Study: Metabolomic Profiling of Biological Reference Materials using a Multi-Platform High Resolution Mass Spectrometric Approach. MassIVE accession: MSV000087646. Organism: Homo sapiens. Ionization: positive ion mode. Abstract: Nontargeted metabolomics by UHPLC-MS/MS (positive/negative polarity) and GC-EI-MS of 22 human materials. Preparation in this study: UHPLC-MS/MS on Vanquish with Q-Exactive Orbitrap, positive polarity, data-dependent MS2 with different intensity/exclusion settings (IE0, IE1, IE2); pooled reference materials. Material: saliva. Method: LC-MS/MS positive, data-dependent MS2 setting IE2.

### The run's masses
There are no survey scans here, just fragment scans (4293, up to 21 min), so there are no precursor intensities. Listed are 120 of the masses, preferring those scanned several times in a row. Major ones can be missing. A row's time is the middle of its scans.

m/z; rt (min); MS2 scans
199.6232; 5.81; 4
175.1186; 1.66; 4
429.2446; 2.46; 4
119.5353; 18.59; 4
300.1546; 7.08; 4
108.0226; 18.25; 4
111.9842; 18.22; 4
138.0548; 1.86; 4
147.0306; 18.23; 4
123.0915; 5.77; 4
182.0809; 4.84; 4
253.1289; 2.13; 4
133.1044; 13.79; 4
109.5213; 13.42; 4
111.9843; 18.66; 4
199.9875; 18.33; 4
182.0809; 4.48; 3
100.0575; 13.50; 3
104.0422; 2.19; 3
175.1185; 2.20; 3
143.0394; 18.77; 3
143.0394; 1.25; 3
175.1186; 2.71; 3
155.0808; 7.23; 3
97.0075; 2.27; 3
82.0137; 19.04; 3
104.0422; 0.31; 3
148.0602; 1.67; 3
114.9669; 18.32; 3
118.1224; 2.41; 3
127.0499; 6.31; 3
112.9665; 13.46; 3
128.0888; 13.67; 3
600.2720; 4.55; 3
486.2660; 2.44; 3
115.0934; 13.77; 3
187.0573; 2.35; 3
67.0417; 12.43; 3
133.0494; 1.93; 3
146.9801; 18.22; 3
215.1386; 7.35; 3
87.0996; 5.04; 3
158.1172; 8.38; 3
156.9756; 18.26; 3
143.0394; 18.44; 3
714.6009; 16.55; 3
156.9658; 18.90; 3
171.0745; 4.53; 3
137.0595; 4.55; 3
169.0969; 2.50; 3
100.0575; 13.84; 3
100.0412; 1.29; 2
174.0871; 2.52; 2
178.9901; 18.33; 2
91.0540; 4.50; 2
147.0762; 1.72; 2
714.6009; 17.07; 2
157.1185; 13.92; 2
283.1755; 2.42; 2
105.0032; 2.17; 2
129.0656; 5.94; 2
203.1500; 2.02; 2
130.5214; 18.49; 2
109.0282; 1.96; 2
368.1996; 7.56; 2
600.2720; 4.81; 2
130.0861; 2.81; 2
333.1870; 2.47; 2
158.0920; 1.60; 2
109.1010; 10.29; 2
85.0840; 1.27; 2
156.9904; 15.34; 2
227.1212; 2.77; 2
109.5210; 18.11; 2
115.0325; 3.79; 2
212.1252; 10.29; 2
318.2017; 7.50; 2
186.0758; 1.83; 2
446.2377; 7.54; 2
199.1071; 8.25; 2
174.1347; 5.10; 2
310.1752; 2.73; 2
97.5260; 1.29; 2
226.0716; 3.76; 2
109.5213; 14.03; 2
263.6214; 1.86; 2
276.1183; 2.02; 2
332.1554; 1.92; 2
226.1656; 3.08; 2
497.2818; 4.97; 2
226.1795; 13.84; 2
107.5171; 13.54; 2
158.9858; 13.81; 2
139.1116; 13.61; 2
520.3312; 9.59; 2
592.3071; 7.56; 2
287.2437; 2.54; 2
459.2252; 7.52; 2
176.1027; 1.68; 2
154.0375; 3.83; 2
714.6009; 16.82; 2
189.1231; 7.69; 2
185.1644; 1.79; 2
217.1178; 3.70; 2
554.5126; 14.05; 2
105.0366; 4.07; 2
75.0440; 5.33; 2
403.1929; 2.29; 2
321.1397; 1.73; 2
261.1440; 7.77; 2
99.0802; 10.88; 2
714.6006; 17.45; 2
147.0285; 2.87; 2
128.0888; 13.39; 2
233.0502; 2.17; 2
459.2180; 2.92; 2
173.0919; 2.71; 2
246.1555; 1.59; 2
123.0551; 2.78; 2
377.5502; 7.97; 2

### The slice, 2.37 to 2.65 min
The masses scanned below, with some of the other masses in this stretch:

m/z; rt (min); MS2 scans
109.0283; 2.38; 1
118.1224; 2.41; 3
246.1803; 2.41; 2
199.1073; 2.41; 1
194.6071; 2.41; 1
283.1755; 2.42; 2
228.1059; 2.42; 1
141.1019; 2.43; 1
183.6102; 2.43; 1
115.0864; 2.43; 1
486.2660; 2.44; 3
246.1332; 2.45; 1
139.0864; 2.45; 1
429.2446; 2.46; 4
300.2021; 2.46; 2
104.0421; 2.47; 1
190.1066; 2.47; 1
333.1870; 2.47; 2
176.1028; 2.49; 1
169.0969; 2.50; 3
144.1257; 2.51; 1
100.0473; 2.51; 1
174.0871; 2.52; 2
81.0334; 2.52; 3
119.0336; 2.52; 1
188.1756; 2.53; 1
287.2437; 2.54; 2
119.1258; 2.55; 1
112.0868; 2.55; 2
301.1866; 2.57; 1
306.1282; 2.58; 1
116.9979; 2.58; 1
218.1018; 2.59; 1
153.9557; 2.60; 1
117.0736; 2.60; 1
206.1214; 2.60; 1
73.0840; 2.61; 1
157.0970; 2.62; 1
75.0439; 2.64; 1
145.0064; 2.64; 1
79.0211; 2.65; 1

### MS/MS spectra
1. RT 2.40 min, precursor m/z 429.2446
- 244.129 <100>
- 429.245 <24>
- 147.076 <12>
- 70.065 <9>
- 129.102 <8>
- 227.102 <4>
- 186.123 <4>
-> Ion C18H33N6O6+, likely [M+H]+ of C18H32N6O6; structure open. Confidence 1.00. Likely class: Polypeptides.
Chance of each structure for C18H32N6O6 [M+H]+:
- NCCCCC(NC(=O)CN)C(=O)N1CCCC1C(=O)NC(CCC(N)=O)C(=O)O (in silico) (20%)
- none of these (80%)
Peaks:
- 429.245 precursor
- 244.129 C10H18N3O4+
- 147.076 C5H11N2O3+
- 129.102 C6H13N2O+
- 70.065 C4H8N+

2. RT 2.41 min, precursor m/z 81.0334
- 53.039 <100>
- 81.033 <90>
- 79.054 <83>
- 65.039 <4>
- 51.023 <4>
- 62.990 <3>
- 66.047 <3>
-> Ion formula C5H5O+; adduct and structure open. May be an in-source fragment. Confidence 0.97.
Peaks:
- 81.033 precursor
- 53.039 C4H5+ (CO lost)

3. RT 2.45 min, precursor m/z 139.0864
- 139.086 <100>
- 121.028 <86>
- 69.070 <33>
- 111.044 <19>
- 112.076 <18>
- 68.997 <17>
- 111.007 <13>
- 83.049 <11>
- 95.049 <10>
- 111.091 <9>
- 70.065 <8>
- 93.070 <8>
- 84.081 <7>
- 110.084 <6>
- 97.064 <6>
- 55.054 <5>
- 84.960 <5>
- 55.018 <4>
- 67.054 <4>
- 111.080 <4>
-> Best ion formula, uncertain: C7H11N2O+.

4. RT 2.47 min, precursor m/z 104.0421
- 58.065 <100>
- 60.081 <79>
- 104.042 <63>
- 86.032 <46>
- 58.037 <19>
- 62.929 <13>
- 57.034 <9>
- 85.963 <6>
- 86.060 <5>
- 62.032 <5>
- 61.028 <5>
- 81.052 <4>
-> Best ion formula, uncertain: C4H7O3+. What was isolated is the M+1 isotope of that ion.

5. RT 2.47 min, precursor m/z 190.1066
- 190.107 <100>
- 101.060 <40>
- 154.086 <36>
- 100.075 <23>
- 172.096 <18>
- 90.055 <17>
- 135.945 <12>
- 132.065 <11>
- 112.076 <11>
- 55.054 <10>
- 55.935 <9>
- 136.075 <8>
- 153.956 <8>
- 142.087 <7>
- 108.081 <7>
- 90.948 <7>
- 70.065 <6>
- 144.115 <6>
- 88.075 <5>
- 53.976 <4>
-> Ion formula C8H16NO4+; adduct and structure open. Confidence 1.00.
Peaks:
- 190.107 precursor
- 172.096 C8H14NO3+ (H2O lost)
- 154.086 C8H12NO2+ (2 H2O lost)
- 142.087 C7H12NO2+ (CH4O2 lost)
- 136.075 C8H10NO+ (3 H2O lost)
- 132.065 C5H10NO3+ (C3H6O lost)
- 112.076 C6H10NO+ (C2H6O3 lost)
- 108.081 C7H10N+
- 101.060 C5H9O2+ (C3H7NO2 lost)
- 100.075 C5H10NO+ (C3H6O3 lost)
- 90.055 C3H8NO2+
- 88.075 C4H10NO+
- 70.065 C4H8N+
- 55.054 C4H7+

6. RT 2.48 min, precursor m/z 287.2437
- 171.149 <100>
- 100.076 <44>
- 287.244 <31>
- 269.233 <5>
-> [M+H]+ of C14H30N4O2, probably N1,N12-Diacetylspermine, CC(=O)NCCCNCCCCNCCCNC(C)=O. Confidence 0.72. Likely class: Carboximidic acids and derivatives.
Chance of each structure for C14H30N4O2 [M+H]+:
- N1,N12-Diacetylspermine, CC(=O)NCCCNCCCCNCCCNC(C)=O (72%)
- none of these (28%)
Peaks:
- 287.244 precursor
- 269.233 C14H29N4O+ (H2O lost)
- 171.149 C9H19N2O+ (*CCCCNCCCNC(C)=O)
- 100.076 C5H10NO+ (*CCCNC(C)=O)

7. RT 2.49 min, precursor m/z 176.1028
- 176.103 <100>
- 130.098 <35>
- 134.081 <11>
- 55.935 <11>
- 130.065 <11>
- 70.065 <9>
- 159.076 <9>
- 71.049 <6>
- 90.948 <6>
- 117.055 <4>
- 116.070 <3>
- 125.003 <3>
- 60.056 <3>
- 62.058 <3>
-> Ion C6H14N3O3+, likely [M+H]+ of C6H13N3O3; structure open. Confidence 0.98.
Chance of each structure for C6H13N3O3 [M+H]+:
- 5-Guanidino-2-hydroxypentanoic acid, N=C(N)NCCCC(O)C(=O)O (21%)
- 5-(hydrazinylmethylideneamino)-2-hydroxypentanoic acid, NNC=NCCCC(O)C(=O)O (4%)
- none of these (75%)
Peaks:
- 176.103 precursor
- 159.076 C6H11N2O3+ (NH3 lost)
- 134.081 C5H12NO3+ (CH2N2 lost)
- 130.098 C5H12N3O+ (CH2O2 lost)
- 117.055 C5H9O3+ (CH5N3 lost)
- 116.070 C5H10NO2+ (CH4N2O lost)
- 71.049 C4H7O+
- 70.065 C4H8N+

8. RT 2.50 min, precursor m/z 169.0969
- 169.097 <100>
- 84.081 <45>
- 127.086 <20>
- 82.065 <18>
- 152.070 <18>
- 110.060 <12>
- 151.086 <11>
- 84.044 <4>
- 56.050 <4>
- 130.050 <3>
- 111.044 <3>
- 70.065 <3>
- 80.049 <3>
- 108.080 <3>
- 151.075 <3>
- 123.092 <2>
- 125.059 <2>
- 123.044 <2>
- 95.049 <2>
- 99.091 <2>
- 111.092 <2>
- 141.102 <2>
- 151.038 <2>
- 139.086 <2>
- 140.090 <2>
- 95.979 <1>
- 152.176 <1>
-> Ion formula C8H13N2O2+; adduct and structure open. Confidence 0.99.
Peaks:
- 169.097 precursor
- 152.070 C8H10NO2+ (NH3 lost)
- 151.086 C8H11N2O+ (H2O lost)
- 127.086 C6H11N2O+ (C2H2O lost)
- 125.059 C7H9O2+ (CH4N2 lost)
- 123.092 C7H11N2+ (CH2O2 lost)
- 123.044 C7H7O2+ (CH6N2 lost)
- 111.044 C6H7O2+ (C2H6N2 lost)
- 110.060 C6H8NO+ (C2H5NO lost)
- 108.080 C7H10N+ (CH3NO2 lost)
- 84.081 C5H10N+ (C3H3NO2 lost)
- 84.044 C4H6NO+ (C4H7NO lost)
- 82.065 C5H8N+ (C3H5NO2 lost)
- 80.049 C5H6N+ (C3H7NO2 lost)
- 70.065 C4H8N+ (C4H5NO2 lost)
- 56.050 C3H6N+

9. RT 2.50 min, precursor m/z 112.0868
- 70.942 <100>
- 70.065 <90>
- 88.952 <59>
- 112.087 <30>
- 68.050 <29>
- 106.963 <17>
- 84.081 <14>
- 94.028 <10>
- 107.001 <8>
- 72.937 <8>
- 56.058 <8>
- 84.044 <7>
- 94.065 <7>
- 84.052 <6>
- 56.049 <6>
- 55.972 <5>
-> Ion C5H10N3+, likely [M+H]+ of C5H9N3; structure open.

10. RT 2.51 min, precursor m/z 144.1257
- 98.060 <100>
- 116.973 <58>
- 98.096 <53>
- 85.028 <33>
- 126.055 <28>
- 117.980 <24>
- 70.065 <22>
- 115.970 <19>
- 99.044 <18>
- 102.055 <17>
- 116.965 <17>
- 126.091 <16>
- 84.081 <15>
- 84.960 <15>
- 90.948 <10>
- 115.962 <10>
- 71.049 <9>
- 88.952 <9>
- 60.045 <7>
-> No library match. Formula: undetermined. By mass alone: 98.096 C6H12N+, 84.081 C5H10N+, 71.049 C4H7O+, 70.065 C4H8N+.

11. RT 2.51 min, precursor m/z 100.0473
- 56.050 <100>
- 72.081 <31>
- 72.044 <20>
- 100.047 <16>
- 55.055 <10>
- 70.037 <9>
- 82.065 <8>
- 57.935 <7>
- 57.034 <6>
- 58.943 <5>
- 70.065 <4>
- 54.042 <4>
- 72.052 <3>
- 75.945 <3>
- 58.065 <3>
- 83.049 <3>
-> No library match. Formula: undetermined.

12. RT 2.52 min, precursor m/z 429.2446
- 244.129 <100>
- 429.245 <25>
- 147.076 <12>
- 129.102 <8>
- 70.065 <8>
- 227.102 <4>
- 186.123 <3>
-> Ion C18H33N6O6+, likely [M+H]+ of C18H32N6O6; structure open. Confidence 1.00. Likely class: Polypeptides.
Chance of each structure for C18H32N6O6 [M+H]+:
- NCCCCC(NC(=O)CN)C(=O)N1CCCC1C(=O)NC(CCC(N)=O)C(=O)O (in silico) (20%)
- none of these (80%)
Peaks:
- 429.245 precursor
- 244.129 C10H18N3O4+
- 147.076 C5H11N2O3+
- 129.102 C6H13N2O+
- 70.065 C4H8N+

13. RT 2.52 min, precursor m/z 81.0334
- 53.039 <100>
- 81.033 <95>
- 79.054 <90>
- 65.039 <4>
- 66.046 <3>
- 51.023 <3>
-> Ion formula C5H5O+; adduct and structure open. Confidence 0.97.
Peaks:
- 81.033 precursor
- 53.039 C4H5+ (CO lost)

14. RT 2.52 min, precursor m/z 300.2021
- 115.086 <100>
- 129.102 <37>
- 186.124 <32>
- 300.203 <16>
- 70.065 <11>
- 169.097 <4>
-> Ion C13H26N5O3+, likely [M+H]+ of C13H25N5O3; structure open. Confidence 0.98.
Chance of each structure for C13H25N5O3 [M+H]+:
- NCCCCC(NC(=O)CN)C(=O)N1CCCC1C(N)=O (in silico) (20%)
- none of these (80%)
Peaks:
- 300.203 precursor
- 186.124 C8H16N3O2+
- 129.102 C6H13N2O+
- 115.086 C5H11N2O+
- 70.065 C4H8N+

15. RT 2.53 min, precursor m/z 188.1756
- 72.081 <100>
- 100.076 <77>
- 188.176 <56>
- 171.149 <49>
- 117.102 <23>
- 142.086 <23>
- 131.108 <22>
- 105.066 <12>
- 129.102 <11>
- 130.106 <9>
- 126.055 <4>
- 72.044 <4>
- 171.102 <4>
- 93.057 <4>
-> Level 3: C9H21N3O | [M+H]+ | N1-Acetylspermidine or isomer | N(CCCCN)CCCNC(C)=O.
Peaks:
- 188.176 precursor
- 171.149 C9H19N2O+ (NH3 lost)
- 129.102 C6H13N2O+ (C3H9N lost)
- 117.102 C5H13N2O+ (C4H9N lost)
- 100.076 C5H10NO+ (C4H12N2 lost)
- 72.081 C4H10N+
- 72.044 C3H6NO+

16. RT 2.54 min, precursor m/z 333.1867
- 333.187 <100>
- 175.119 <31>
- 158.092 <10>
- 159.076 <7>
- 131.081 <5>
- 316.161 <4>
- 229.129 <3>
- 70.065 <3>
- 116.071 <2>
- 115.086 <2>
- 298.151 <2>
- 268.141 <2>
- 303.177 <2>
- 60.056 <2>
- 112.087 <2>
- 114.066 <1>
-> Best ion formula, uncertain: C12H25N6O5+. Confidence 0.77.
Chance of each structure for C12H24N6O5 [M+H]+:
- Gly-Thr-Arg, CC(O)C(NC(=O)CN)C(=O)NC(CCCN=C(N)N)C(=O)O (19%)
- Ser-Ala-Arg, CC(NC(=O)C(N)CO)C(=O)NC(CCCN=C(N)N)C(=O)O (17%)
- Ala-Ser-Arg, CC(N)C(=O)NC(CO)C(=O)NC(CCCN=C(N)N)C(=O)O (10%)
- Thr-Gly-Arg, CC(O)C(N)C(=O)NCC(=O)NC(CCCN=C(N)N)C(=O)O (3%)
- CNCC(=O)NC(CO)C(=O)NC(CCCN=C(N)N)C(=O)O (in silico) (3%)
- none of these (48%)
Peaks:
- 333.187 precursor
- 316.161 C12H22N5O5+ (NH3 lost)
- 303.177 C11H23N6O4+ (CH2O lost)
- 298.151 C12H20N5O4+ (H2O + NH3 lost)
- 268.141 C11H18N5O3+
- 229.129 C9H17N4O3+
- 175.119 C6H15N4O2+
- 159.076 C6H11N2O3+
- 158.092 C6H12N3O2+
- 131.081 C5H11N2O2+
- 116.071 C5H10NO2+
- 115.086 C5H11N2O+
- 112.087 C5H10N3+
- 70.065 C4H8N+

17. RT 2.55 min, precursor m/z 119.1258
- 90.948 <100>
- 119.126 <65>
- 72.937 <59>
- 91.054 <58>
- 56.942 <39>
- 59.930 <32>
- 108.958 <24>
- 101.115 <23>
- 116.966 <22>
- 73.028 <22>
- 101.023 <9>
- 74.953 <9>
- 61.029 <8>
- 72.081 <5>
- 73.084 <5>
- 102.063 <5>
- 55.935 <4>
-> Best ion formula, uncertain: C6H16NO+. What was isolated is the M+1 isotope of that ion.

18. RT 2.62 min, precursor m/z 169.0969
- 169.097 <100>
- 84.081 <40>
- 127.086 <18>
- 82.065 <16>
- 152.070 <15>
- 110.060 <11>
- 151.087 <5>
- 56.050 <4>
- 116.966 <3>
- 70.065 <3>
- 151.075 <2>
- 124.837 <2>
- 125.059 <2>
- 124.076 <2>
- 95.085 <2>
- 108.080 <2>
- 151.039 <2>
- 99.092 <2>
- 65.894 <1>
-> Ion formula C8H13N2O2+; adduct and structure open. Confidence 0.99.
Peaks:
- 169.097 precursor
- 152.070 C8H10NO2+ (NH3 lost)
- 151.087 C8H11N2O+ (H2O lost)
- 127.086 C6H11N2O+ (C2H2O lost)
- 125.059 C7H9O2+ (CH4N2 lost)
- 124.076 C7H10NO+ (CH3NO lost)
- 110.060 C6H8NO+ (C2H5NO lost)
- 108.080 C7H10N+ (CH3NO2 lost)
- 95.085 C7H11+ (CH2N2O2 lost)
- 84.081 C5H10N+ (C3H3NO2 lost)
- 82.065 C5H8N+ (C3H5NO2 lost)
- 70.065 C4H8N+ (C4H5NO2 lost)
- 56.050 C3H6N+

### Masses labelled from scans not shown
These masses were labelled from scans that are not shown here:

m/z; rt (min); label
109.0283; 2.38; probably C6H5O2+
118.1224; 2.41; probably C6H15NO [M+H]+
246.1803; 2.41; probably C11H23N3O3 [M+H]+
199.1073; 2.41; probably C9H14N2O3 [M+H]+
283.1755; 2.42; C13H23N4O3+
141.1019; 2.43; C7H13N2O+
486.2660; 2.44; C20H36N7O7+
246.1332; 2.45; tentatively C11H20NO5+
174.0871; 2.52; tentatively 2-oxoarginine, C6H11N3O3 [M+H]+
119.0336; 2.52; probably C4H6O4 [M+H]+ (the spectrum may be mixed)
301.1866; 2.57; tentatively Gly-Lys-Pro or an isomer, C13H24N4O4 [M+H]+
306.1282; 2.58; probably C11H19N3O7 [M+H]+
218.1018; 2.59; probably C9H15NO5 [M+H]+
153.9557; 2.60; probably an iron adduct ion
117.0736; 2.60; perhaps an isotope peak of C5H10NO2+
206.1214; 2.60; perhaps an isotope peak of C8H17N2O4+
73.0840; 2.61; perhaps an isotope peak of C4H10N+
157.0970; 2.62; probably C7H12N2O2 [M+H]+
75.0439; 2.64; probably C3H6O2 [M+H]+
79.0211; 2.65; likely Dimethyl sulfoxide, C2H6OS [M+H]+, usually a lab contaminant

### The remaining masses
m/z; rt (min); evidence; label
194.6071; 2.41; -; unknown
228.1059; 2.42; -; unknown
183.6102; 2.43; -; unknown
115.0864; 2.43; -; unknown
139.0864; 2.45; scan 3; tentatively C7H11N2O+
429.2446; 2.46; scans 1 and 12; probably C18H32N6O6 [M+H]+
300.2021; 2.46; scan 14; probably C13H25N5O3 [M+H]+
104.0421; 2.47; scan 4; perhaps an isotope peak of C4H7O3+
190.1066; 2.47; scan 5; C8H16NO4+
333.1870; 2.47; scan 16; tentatively C12H25N6O5+
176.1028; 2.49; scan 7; probably C6H13N3O3 [M+H]+
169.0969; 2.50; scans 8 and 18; C8H13N2O2+
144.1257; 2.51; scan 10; unknown
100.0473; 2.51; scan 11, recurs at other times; unknown (perhaps background, or a peak's tail)
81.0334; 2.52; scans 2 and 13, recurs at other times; C5H5O+ (perhaps background, or a peak's tail)
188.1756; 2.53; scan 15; tentatively N1-Acetylspermidine or an isomer, C9H21N3O [M+H]+
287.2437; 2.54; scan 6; likely N1,N12-Diacetylspermine, C14H30N4O2 [M+H]+
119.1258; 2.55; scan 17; perhaps an isotope peak of C6H16NO+
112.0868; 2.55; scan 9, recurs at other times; probably C5H9N3 [M+H]+ (perhaps background, or a peak's tail)
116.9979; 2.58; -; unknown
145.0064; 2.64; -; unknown